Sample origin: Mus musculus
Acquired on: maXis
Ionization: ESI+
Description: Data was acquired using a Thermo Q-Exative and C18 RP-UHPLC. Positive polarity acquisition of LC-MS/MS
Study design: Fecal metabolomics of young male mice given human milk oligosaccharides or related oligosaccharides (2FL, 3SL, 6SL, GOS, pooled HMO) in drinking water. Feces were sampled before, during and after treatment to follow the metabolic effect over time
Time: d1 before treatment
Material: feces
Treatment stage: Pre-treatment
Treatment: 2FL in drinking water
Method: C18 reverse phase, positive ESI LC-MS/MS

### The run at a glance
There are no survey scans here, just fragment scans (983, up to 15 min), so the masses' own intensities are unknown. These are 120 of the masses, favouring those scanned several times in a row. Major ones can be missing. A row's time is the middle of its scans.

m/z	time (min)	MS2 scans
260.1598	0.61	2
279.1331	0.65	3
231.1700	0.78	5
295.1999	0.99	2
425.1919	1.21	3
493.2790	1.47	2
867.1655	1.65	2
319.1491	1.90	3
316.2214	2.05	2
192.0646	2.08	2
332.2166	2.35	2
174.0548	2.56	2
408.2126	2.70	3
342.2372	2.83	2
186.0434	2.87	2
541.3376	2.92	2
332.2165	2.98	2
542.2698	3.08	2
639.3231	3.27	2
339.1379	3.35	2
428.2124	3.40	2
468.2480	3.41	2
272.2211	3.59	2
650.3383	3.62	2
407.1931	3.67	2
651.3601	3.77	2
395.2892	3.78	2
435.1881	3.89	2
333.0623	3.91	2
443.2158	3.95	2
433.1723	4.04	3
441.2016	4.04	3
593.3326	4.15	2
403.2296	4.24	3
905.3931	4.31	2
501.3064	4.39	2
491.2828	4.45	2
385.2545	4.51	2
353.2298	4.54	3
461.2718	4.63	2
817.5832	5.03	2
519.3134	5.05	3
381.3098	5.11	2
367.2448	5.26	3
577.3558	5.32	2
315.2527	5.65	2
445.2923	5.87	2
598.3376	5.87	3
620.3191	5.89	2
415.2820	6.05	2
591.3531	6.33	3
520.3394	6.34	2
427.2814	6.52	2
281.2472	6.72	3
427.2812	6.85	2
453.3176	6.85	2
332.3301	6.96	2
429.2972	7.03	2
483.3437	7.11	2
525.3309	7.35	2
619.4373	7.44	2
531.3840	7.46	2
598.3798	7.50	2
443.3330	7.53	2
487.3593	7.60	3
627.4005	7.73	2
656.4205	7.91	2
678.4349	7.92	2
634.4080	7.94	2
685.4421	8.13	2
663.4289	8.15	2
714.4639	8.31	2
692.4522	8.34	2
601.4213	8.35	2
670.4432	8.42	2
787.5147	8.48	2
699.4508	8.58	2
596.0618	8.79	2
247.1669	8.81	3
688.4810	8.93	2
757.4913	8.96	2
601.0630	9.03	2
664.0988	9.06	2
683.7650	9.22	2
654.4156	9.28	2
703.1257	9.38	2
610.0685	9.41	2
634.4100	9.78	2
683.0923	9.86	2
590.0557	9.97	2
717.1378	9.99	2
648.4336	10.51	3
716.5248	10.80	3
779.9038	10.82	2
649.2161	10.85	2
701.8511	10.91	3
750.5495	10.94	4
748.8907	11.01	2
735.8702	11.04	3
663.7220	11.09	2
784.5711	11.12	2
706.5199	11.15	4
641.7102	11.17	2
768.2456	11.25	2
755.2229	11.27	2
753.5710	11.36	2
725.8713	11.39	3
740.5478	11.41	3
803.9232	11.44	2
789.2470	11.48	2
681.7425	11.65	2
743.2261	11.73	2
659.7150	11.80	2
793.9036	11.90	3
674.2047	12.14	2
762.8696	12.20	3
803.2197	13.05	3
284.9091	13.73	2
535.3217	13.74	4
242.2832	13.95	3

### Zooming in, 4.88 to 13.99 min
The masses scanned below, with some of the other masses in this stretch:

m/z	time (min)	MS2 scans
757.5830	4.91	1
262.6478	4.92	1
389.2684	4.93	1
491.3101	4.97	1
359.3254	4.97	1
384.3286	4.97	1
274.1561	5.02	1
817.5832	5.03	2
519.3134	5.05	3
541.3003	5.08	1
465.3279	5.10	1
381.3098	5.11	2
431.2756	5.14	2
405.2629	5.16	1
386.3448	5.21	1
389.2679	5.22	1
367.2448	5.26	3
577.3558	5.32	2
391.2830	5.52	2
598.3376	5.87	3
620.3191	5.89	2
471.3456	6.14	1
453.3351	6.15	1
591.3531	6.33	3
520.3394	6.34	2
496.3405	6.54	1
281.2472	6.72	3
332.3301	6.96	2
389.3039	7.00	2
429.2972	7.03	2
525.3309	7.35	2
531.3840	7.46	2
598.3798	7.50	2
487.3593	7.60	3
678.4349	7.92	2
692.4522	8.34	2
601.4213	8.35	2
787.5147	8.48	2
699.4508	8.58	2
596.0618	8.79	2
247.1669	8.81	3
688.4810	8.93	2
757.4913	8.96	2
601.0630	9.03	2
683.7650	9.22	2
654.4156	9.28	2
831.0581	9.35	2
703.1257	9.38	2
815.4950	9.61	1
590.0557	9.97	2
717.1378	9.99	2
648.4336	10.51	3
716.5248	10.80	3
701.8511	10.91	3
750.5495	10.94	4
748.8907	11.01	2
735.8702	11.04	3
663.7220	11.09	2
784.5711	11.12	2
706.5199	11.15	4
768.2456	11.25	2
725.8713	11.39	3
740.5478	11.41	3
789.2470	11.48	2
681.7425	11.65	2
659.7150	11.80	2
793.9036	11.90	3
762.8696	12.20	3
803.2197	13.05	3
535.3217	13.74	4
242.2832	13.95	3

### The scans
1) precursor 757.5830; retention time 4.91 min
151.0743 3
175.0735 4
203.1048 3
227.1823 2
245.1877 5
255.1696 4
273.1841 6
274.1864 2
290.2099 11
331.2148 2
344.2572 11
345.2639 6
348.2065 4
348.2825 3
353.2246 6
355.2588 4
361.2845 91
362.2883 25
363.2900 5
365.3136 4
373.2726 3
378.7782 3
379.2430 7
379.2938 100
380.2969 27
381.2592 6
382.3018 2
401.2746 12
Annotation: Tentative composition C44H77N4O6+. (p = 0.58).
Peak formulas, by exact mass:
401.2746: C19H37N4O5+
381.2592: C29H33+
379.2938: C22H39N2O3+
379.2430: C29H31+
361.2845: C22H37N2O2+
353.2246: C27H29+
344.2572: C22H34NO2+
290.2099: C18H28NO2+
273.1841: C18H25O2+

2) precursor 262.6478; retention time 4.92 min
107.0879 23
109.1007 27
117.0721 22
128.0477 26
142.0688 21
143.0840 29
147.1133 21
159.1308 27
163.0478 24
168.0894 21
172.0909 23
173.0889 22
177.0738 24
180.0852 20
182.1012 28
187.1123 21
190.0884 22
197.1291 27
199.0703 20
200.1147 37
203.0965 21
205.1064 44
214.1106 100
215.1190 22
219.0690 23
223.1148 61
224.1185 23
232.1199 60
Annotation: No confident match or formula.

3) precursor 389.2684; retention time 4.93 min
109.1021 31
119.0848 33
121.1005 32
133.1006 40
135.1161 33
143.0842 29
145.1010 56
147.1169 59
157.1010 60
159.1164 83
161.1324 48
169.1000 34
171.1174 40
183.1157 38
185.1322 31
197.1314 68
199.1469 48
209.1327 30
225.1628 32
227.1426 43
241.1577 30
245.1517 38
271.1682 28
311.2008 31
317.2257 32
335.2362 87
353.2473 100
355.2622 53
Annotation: Composition C24H37O4+; not identified further. (p = 1.00). Class: Steroids and steroid derivatives.
Peak formulas, by exact mass:
353.2473: C24H33O2+ (loss of 2 H2O)
335.2362: C24H31O+ (loss of 3 H2O)
317.2257: C24H29+
311.2008: C21H27O2+
271.1682: C18H23O2+
245.1517: C16H21O2+
241.1577: C17H21O+
227.1426: C16H19O+
225.1628: C17H21+
209.1327: C16H17+
199.1469: C15H19+
197.1314: C15H17+
185.1322: C14H17+
183.1157: C14H15+
171.1174: C13H15+
169.1000: C13H13+
161.1324: C12H17+
159.1164: C12H15+
157.1010: C12H13+
147.1169: C11H15+
145.1010: C11H13+
143.0842: C11H11+
135.1161: C10H15+
133.1006: C10H13+
121.1005: C9H13+
119.0848: C9H11+
Possible structures (probability):
3-Dehydrocholic acid, CC(CCC(=O)O)C1CCC2C3C(O)CC4CC(=O)CCC4(C)C3CC(O)C12C as [M+H-H2O]+ (0.15)
3,12-Diketocholanic acid, CC(CCC(=O)O)C1CCC2C3CCC4CC(=O)CCC4(C)C3CC(=O)C12C as [M+H]+ (0.07)
CC(CCC(=O)O)C1CCC2C3C(O)CC4(O)CC(O)CCC4(C)C3CC(O)C12C as [M+H-2H2O]+ (0.05)
CC(CCC(=O)O)C1CCC2C3C(O)C(O)C4CC(O)CCC4(C)C3CC(O)C12C as [M+H-2H2O]+ (0.04)
1beta-Hydroxycholic acid, CC(CCC(=O)O)C1CCC2C3C(O)CC4CC(O)CC(O)C4(C)C3CC(O)C12C as [M+H-2H2O]+ (0.04)
something else (0.65)

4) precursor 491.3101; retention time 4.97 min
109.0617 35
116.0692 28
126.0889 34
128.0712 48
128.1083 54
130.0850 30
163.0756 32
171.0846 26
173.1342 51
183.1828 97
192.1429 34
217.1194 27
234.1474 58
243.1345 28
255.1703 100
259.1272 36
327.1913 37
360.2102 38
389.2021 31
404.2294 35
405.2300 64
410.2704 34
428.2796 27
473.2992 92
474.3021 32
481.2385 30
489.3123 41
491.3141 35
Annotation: Tentative composition C27H43N2O6+. A better scan would help confirm this. (p = 0.80).
Peak formulas, by exact mass:
473.2992: C27H41N2O5+ (loss of H2O)
428.2796: C26H38NO4+ (loss of CH5NO2)
410.2704: C26H36NO3+
405.2300: C26H31NO3+•
404.2294: C22H32N2O5+•
327.1913: C16H27N2O5+
259.1272: C11H19N2O5+
255.1703: C13H23N2O3+
243.1345: C11H19N2O4+
234.1474: C14H20NO2+
163.0756: C10H11O2+
130.0850: C6H12NO2+
128.0712: C6H10NO2+
116.0692: C5H10NO2+

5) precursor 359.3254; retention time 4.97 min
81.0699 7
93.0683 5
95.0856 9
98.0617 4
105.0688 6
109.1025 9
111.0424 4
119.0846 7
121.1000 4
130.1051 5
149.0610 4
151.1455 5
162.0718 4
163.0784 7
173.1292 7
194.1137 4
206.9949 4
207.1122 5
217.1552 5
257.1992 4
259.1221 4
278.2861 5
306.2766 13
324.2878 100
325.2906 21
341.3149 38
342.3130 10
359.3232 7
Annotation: Tentative composition C20H43N2O3+. (p = 0.64).
Peak formulas, by exact mass:
359.3232: precursor
341.3149: C20H41N2O2+ (loss of H2O)
324.2878: C20H38NO2+ (loss of H2O + NH3)
306.2766: C20H36NO+ (loss of 2 H2O + NH3)
217.1552: C10H21N2O3+
173.1292: C8H17N2O2+
121.1000: C9H13+
119.0846: C9H11+
105.0688: C8H9+
95.0856: C7H11+
81.0699: C6H9+

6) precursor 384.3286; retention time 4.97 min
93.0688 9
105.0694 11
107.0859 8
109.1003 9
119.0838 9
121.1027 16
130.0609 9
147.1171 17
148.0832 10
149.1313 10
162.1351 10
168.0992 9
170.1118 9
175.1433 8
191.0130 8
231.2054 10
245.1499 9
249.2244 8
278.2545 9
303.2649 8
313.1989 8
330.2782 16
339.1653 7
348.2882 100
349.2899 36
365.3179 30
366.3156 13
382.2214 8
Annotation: By mass alone: 147.1171 C11H15+, 109.1003 C8H13+, 107.0859 C8H11+, 105.0694 C8H9+.

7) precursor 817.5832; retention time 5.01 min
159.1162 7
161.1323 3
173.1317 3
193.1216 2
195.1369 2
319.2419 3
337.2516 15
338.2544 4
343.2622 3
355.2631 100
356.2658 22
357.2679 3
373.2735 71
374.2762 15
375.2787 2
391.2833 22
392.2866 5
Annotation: Composition C48H81O10+; not identified further. (p = 1.00). Class: Steroids and steroid derivatives.
Peak formulas, by exact mass:
391.2833: C24H39O4+
373.2735: C24H37O3+
355.2631: C24H35O2+
337.2516: C24H33O+
159.1162: C12H15+

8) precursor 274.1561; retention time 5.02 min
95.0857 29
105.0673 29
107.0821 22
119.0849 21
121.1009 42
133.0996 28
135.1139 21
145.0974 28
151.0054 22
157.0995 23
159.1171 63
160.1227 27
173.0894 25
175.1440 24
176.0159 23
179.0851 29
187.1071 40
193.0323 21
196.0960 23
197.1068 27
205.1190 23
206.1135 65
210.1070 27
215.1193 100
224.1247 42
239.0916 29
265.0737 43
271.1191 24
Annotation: By mass alone: 159.1171 C12H15+, 121.1009 C9H13+, 119.0849 C9H11+, 95.0857 C7H11+.

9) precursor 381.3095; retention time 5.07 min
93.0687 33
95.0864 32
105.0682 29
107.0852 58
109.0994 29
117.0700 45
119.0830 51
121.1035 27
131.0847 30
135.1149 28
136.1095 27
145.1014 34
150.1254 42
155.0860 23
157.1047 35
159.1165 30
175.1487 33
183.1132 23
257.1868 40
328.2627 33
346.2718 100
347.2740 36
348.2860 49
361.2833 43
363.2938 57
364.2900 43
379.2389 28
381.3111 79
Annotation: Tentative composition C22H41N2O3+. A better scan would help confirm this.

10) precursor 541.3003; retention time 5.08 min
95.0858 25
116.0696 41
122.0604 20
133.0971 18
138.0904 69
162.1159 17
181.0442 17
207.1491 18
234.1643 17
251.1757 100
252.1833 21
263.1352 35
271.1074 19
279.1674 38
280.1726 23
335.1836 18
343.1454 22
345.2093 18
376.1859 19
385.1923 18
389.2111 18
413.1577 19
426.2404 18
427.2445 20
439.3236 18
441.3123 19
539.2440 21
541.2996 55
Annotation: Tentative composition C29H41N4O6+. A better scan would help confirm this. (p = 0.73).
Peak formulas, by exact mass:
541.2996: precursor
441.3123: C27H41N2O3+ (loss of C2N2O3)
427.2445: C26H35O5+
413.1577: C21H23N3O6+•
389.2111: C26H29O3+
376.1859: C19H26N3O5+
345.2093: C24H27NO+•
271.1074: C15H15N2O3+
263.1352: C9H19N4O5+
252.1833: C14H24N2O2+•
251.1757: C14H23N2O2+
207.1491: C12H19N2O+
181.0442: C4H9N2O6+
138.0904: C8H12NO+
133.0971: C5H13N2O2+
122.0604: C7H8NO+
116.0696: C5H10NO2+
95.0858: C7H11+

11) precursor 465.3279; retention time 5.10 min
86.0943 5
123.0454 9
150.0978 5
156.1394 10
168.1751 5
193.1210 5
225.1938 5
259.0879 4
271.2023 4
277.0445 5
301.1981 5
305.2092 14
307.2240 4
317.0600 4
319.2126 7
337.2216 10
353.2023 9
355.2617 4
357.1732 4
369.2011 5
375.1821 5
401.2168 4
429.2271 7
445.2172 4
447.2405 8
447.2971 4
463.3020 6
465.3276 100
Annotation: By mass alone: 168.1751 C11H22N+.

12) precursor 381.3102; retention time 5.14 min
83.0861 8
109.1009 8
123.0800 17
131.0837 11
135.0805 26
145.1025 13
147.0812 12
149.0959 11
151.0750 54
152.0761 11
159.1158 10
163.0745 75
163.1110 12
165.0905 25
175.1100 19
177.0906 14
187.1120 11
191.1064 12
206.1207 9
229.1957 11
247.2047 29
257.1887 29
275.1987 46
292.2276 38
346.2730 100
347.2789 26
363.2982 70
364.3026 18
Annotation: Tentative composition C22H41N2O3+. (p = 0.55).
Peak formulas, by exact mass:
363.2982: C22H39N2O2+ (loss of H2O)
346.2730: C22H36NO2+ (loss of H2O + NH3)
292.2276: C18H30NO2+ (loss of C4H11NO)
247.2047: C17H27O+
191.1064: C12H15O2+
187.1120: C13H15O+
177.0906: C11H13O2+
165.0905: C10H13O2+
163.1110: C11H15O+
163.0745: C10H11O2+
159.1158: C12H15+
151.0750: C9H11O2+
149.0959: C10H13O+
147.0812: C10H11O+
135.0805: C9H11O+
123.0800: C8H11O+
109.1009: C8H13+
83.0861: C6H11+

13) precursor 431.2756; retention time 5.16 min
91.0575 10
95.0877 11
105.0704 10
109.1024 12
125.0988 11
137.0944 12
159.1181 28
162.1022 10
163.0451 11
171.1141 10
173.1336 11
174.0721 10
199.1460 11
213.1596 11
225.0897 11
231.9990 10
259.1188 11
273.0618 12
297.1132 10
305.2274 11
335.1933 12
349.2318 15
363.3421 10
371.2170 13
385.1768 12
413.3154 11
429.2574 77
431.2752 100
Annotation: Tentative composition C24H40NaO5+.

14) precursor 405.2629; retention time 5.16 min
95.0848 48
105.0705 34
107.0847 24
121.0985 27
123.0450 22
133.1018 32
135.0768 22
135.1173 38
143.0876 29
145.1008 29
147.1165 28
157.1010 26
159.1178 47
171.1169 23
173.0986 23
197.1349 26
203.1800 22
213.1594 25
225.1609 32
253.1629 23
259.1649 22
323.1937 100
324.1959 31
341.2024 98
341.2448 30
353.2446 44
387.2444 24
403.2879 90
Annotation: Tentative composition C24H37O5+. Much of the strong signal is not assigned to this ion.

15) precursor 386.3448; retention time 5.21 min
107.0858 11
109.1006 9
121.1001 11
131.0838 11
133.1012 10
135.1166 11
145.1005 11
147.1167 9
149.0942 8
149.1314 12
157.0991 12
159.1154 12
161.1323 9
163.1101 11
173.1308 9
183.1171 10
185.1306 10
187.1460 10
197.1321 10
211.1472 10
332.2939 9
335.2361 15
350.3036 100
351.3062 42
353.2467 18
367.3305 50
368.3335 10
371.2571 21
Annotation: Tentative composition C22H45N2O3+. What was isolated is the M+1 isotope of that ion. (p = 0.53)

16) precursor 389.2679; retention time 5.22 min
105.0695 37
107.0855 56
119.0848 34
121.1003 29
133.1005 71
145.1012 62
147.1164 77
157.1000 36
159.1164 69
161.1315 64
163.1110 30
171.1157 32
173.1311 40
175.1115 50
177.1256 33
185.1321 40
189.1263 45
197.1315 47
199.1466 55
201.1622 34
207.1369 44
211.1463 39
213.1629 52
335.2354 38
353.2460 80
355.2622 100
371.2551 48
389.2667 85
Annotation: Composition C24H37O4+; not identified further. (p = 1.00). Class: Steroids and steroid derivatives.
Peak formulas, by exact mass:
389.2667: precursor
371.2551: C24H35O3+ (loss of H2O)
353.2460: C24H33O2+ (loss of 2 H2O)
335.2354: C24H31O+ (loss of 3 H2O)
213.1629: C16H21+
211.1463: C16H19+
207.1369: C13H19O2+
201.1622: C15H21+
199.1466: C15H19+
197.1315: C15H17+
189.1263: C13H17O+
185.1321: C14H17+
175.1115: C12H15O+
173.1311: C13H17+
171.1157: C13H15+
163.1110: C11H15O+
161.1315: C12H17+
159.1164: C12H15+
157.1000: C12H13+
147.1164: C11H15+
145.1012: C11H13+
133.1005: C10H13+
121.1003: C9H13+
119.0848: C9H11+
107.0855: C8H11+
105.0695: C8H9+

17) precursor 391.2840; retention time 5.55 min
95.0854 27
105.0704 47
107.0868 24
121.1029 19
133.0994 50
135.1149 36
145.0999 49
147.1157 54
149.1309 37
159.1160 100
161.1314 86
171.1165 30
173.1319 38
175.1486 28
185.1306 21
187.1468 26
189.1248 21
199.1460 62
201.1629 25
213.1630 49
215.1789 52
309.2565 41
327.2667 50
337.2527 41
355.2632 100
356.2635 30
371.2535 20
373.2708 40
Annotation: C24H39O4+; most likely C24H38O4 as [M+H]+. No structure assigned. (p = 0.78). Class: Steroids and steroid derivatives.
Peak formulas, by exact mass:
373.2708: C24H37O3+ (loss of H2O)
355.2632: C24H35O2+ (loss of 2 H2O)
337.2527: C24H33O+ (loss of 3 H2O)
327.2667: C23H35O+ (loss of CH2O2 + H2O)
309.2565: C23H33+
215.1789: C16H23+
213.1630: C16H21+
201.1629: C15H21+
187.1468: C14H19+
175.1486: C13H19+
173.1319: C13H17+
171.1165: C13H15+
161.1314: C12H17+
159.1160: C12H15+
147.1157: C11H15+
145.0999: C11H13+
105.0704: C8H9+
95.0854: C7H11+
Possible structures (probability):
CC(CCC(=O)O)C1CCC2C3CC(=O)C4CC(O)CCC4(C)C3CCC12C as [M+H]+ (0.16)
3beta,7beta-Dihydroxychol-5-en-24-oic Acid, CC(CCC(=O)O)C1CCC2C3C(O)C=C4CC(O)CCC4(C)C3CCC12C as [M+H]+ (0.06)
Muricholic acid, CC(CCC(=O)O)C1CCC2C3C(O)C(O)C4CC(O)CCC4(C)C3CCC12C as [M+H-H2O]+ (0.04)
12alpha-hydroxy-3-oxo-5beta-cholan-24-oate, CC(CCC(=O)O)C1CCC2C3CCC4CC(=O)CCC4(C)C3CC(O)C12C as [M+H]+ (0.04)
something else (0.70)

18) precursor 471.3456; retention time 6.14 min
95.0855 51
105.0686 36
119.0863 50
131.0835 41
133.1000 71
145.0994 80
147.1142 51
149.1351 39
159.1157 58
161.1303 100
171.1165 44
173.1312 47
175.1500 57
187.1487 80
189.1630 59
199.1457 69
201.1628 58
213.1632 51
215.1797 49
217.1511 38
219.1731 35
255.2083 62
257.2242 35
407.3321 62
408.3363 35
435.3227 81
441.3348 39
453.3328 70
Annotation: [M+H]+ of C30H46O4; best candidate, uncertain: C=C(C)C1CCC2(C(=O)O)CCC3(C)C(CCC4C5(C)CCC(=O)C(C)(C)C5C(O)CC43C)C12. (p = 0.55). Class: Prenol lipids.
Peak formulas, by exact mass:
453.3328: C30H45O3+ (loss of H2O)
441.3348: C29H45O3+ (loss of CH2O)
435.3227: C30H43O2+ (loss of 2 H2O)
408.3363: C29H44O+•
407.3321: C29H43O+ (loss of CH2O2 + H2O)
257.2242: C19H29+
219.1731: C15H23O+
215.1797: C16H23+
213.1632: C16H21+
201.1628: C15H21+
189.1630: C14H21+
187.1487: C14H19+
173.1312: C13H17+
171.1165: C13H15+
159.1157: C12H15+
133.1000: C10H13+
119.0863: C9H11+
105.0686: C8H9+
95.0855: C7H11+
Possible structures (probability):
C=C(C)C1CCC2(C(=O)O)CCC3(C)C(CCC4C5(C)CCC(=O)C(C)(C)C5C(O)CC43C)C12 as [M+H]+ (0.55)
Asiatic Acid, CC1CCC2(C(=O)O)CCC3(C)C(=CCC4C5(C)CC(O)C(O)C(C)(CO)C5CCC43C)C2C1C as [M+H-H2O]+ (0.10)
something else (0.35)

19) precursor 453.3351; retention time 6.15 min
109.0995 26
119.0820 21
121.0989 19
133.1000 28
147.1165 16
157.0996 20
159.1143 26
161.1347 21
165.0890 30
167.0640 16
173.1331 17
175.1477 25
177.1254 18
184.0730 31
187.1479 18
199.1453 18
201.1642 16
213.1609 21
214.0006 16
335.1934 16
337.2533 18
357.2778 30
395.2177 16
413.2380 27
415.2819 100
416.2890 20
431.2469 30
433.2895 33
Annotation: Appears at about the same time as scan 18, and together they fit one molecule, C30H46O4, as [M+H]+ there and [M+H-H2O]+ here. Going by this scan only: By mass alone: 173.1331 C13H17+, 147.1165 C11H15+.

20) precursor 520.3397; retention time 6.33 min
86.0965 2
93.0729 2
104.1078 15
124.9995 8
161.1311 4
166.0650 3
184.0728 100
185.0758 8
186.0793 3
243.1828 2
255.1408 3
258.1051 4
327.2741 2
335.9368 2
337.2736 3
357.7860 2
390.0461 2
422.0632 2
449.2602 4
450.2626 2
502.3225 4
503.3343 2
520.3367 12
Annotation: Fragments are those of a lysophosphatidylcholine. Mass fits LPC 18:2, C26H50NO7P, as [M+H]+. Double-bond position and branching are not determined.
Peak formulas, by exact mass:
520.3367: precursor
184.0728: C5H15NO4P+
124.9995: C2H6O4P+
104.1078: C5H14NO+

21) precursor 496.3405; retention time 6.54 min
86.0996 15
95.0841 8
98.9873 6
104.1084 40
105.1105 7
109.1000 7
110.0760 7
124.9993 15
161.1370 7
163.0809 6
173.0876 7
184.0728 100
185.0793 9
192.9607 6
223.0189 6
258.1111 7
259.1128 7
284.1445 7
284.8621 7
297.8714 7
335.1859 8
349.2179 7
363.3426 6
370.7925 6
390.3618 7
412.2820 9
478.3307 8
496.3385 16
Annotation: Composition C24H51NO7P+; not identified further. (p = 1.00). Class: Glycerophospholipids.
Peak formulas, by exact mass:
496.3385: precursor
478.3307: C24H49NO6P+ (loss of H2O)
412.2820: C19H43NO6P+ (loss of C5H8O)
185.0793: C9H13O4+
184.0728: C5H15NO4P+
124.9993: C2H6O4P+
109.1000: C8H13+

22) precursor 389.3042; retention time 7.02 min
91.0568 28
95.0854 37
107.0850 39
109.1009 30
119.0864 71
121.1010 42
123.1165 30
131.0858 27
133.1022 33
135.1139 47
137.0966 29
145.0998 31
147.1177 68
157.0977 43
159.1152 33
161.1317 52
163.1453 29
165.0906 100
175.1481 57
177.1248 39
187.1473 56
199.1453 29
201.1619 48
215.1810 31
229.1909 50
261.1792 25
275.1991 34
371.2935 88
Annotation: Composition C25H41O3+; not identified further. (p = 1.00). Class: Steroids and steroid derivatives.
Peak formulas, by exact mass:
371.2935: C25H39O2+ (loss of H2O)
275.1991: C18H27O2+
201.1619: C15H21+
187.1473: C14H19+
175.1481: C13H19+
165.0906: C10H13O2+
161.1317: C12H17+
145.0998: C11H13+
137.0966: C9H13O+
131.0858: C10H11+
123.1165: C9H15+
121.1010: C9H13+
109.1009: C8H13+
107.0850: C8H11+
95.0854: C7H11+
Possible structures for C25H40O3 [M+H]+ (probability):
COC(=O)CCC(C)C1CCC2C3=CCC4CC(O)CCC4(C)C3CCC21C (0.19)
COC(=O)CCC(C)C1CCC2C3C(=O)CC4CCCCC4(C)C3CCC12C (0.04)
something else (0.77)

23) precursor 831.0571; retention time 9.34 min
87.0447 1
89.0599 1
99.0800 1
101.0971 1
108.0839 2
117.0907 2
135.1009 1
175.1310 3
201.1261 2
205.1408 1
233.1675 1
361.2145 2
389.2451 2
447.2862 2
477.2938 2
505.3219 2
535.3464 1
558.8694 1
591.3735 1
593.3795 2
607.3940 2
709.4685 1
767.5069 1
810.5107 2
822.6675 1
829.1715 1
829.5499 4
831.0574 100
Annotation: By mass alone: 135.1009 C6H15O3+, 89.0599 C4H9O2+, 87.0447 C4H7O2+.

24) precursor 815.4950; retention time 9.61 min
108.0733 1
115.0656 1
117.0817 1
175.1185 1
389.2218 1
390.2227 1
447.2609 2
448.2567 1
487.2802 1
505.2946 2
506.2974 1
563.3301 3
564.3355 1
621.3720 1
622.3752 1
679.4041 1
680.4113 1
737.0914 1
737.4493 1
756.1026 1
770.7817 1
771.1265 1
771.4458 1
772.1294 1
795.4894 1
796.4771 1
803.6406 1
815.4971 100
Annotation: Losses from the precursor: HF to 795.4894, C6H6 to 737.4493.

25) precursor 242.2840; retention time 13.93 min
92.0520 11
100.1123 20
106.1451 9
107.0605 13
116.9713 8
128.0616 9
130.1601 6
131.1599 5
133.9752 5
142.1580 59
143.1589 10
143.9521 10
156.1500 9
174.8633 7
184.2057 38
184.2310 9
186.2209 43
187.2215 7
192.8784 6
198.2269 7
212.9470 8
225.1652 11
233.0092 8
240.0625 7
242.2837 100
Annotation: Composition C16H36N+; not identified further. (p = 0.99). Class: Organonitrogen compounds.
Peak formulas, by exact mass:
242.2837: precursor
186.2209: C12H28N+ (loss of C4H8)
184.2057: C12H26N+ (loss of C4H10)
142.1580: C9H20N+
100.1123: C6H14N+

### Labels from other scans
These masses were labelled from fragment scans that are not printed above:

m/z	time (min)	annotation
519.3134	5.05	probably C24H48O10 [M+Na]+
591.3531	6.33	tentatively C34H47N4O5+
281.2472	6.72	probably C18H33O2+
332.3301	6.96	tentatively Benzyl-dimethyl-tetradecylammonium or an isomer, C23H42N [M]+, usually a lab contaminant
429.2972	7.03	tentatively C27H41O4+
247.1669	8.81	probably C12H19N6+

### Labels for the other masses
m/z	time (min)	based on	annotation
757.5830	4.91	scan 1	tentatively C44H77N4O6+
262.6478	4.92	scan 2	unassigned
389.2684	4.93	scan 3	C24H37O4+
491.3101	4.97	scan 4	tentatively C27H43N2O6+
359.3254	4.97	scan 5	tentatively C20H43N2O3+
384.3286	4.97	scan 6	unassigned
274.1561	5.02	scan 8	unassigned
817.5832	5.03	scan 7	C48H81O10+
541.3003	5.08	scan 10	tentatively C29H41N4O6+
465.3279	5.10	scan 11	unassigned
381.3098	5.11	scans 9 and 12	tentatively C22H41N2O3+
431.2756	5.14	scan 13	tentatively C24H40NaO5+
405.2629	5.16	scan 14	tentatively C24H37O5+ (the spectrum may be mixed)
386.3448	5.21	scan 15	perhaps an isotope peak of C22H45N2O3+
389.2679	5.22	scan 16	C24H37O4+
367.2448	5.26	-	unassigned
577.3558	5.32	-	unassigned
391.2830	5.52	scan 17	probably C24H38O4 [M+H]+
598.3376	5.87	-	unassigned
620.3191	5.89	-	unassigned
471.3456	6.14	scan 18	tentatively C=C(C)C1CCC2(C(=O)O)CCC3(C)C(CCC4C5(C)CCC(=O)C(C)(C)C5C(O)CC43C)C12, C30H46O4 [M+H]+
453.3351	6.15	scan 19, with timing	probably [M+H-H2O]+ of the molecule that gives 471.3456 (C30H46O4)
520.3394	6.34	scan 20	LPC 18:2, C26H50NO7P [M+H]+
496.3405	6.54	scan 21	C24H51NO7P+
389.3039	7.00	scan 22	C25H41O3+
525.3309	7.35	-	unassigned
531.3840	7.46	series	likely a PEG-type polymer or detergent, one of a series 44.026 Da apart in neutral mass
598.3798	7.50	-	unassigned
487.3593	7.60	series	likely a PEG-type polymer or detergent, one of a series 44.026 Da apart in neutral mass
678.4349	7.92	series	likely a PEG-type polymer or detergent, one of a series 44.026 Da apart in neutral mass
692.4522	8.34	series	likely a PEG-type polymer or detergent, one of a series 44.026 Da apart in neutral mass
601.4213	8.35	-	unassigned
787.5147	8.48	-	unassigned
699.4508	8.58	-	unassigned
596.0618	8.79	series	likely a PEG-type polymer or detergent, one of a series 44.026 Da apart in neutral mass
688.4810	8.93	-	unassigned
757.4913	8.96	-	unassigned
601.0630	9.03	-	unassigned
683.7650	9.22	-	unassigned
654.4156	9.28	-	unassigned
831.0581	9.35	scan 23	unassigned
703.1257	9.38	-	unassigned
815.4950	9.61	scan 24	unassigned
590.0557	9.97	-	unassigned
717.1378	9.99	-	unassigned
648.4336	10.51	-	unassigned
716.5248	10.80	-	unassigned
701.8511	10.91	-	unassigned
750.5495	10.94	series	likely a PEG-type polymer or detergent, one of a series 44.026 Da apart in neutral mass
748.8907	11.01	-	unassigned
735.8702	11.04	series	likely a PEG-type polymer or detergent, one of a series 44.026 Da apart in neutral mass
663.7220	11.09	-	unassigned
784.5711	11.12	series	likely a PEG-type polymer or detergent, one of a series 44.026 Da apart in neutral mass
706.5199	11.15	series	likely a PEG-type polymer or detergent, one of a series 44.026 Da apart in neutral mass
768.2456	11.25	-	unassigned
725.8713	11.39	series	likely a PEG-type polymer or detergent, one of a series 44.026 Da apart in neutral mass
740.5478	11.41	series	likely a PEG-type polymer or detergent, one of a series 44.026 Da apart in neutral mass
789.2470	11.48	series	likely a PEG-type polymer or detergent, one of a series 44.026 Da apart in neutral mass
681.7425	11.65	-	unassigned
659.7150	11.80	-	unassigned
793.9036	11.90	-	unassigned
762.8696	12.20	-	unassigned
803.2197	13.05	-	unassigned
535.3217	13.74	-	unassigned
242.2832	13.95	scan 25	C16H36N+

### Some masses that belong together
- At 6.14 min, 2 masses probably come from one molecule, tentatively C=C(C)C1CCC2(C(=O)O)CCC3(C)C(CCC4C5(C)CCC(=O)C(C)(C)C5C(O)CC43C)C12 (C30H46O4): 471.3456 [M+H]+ and 453.3351 [M+H-H2O]+.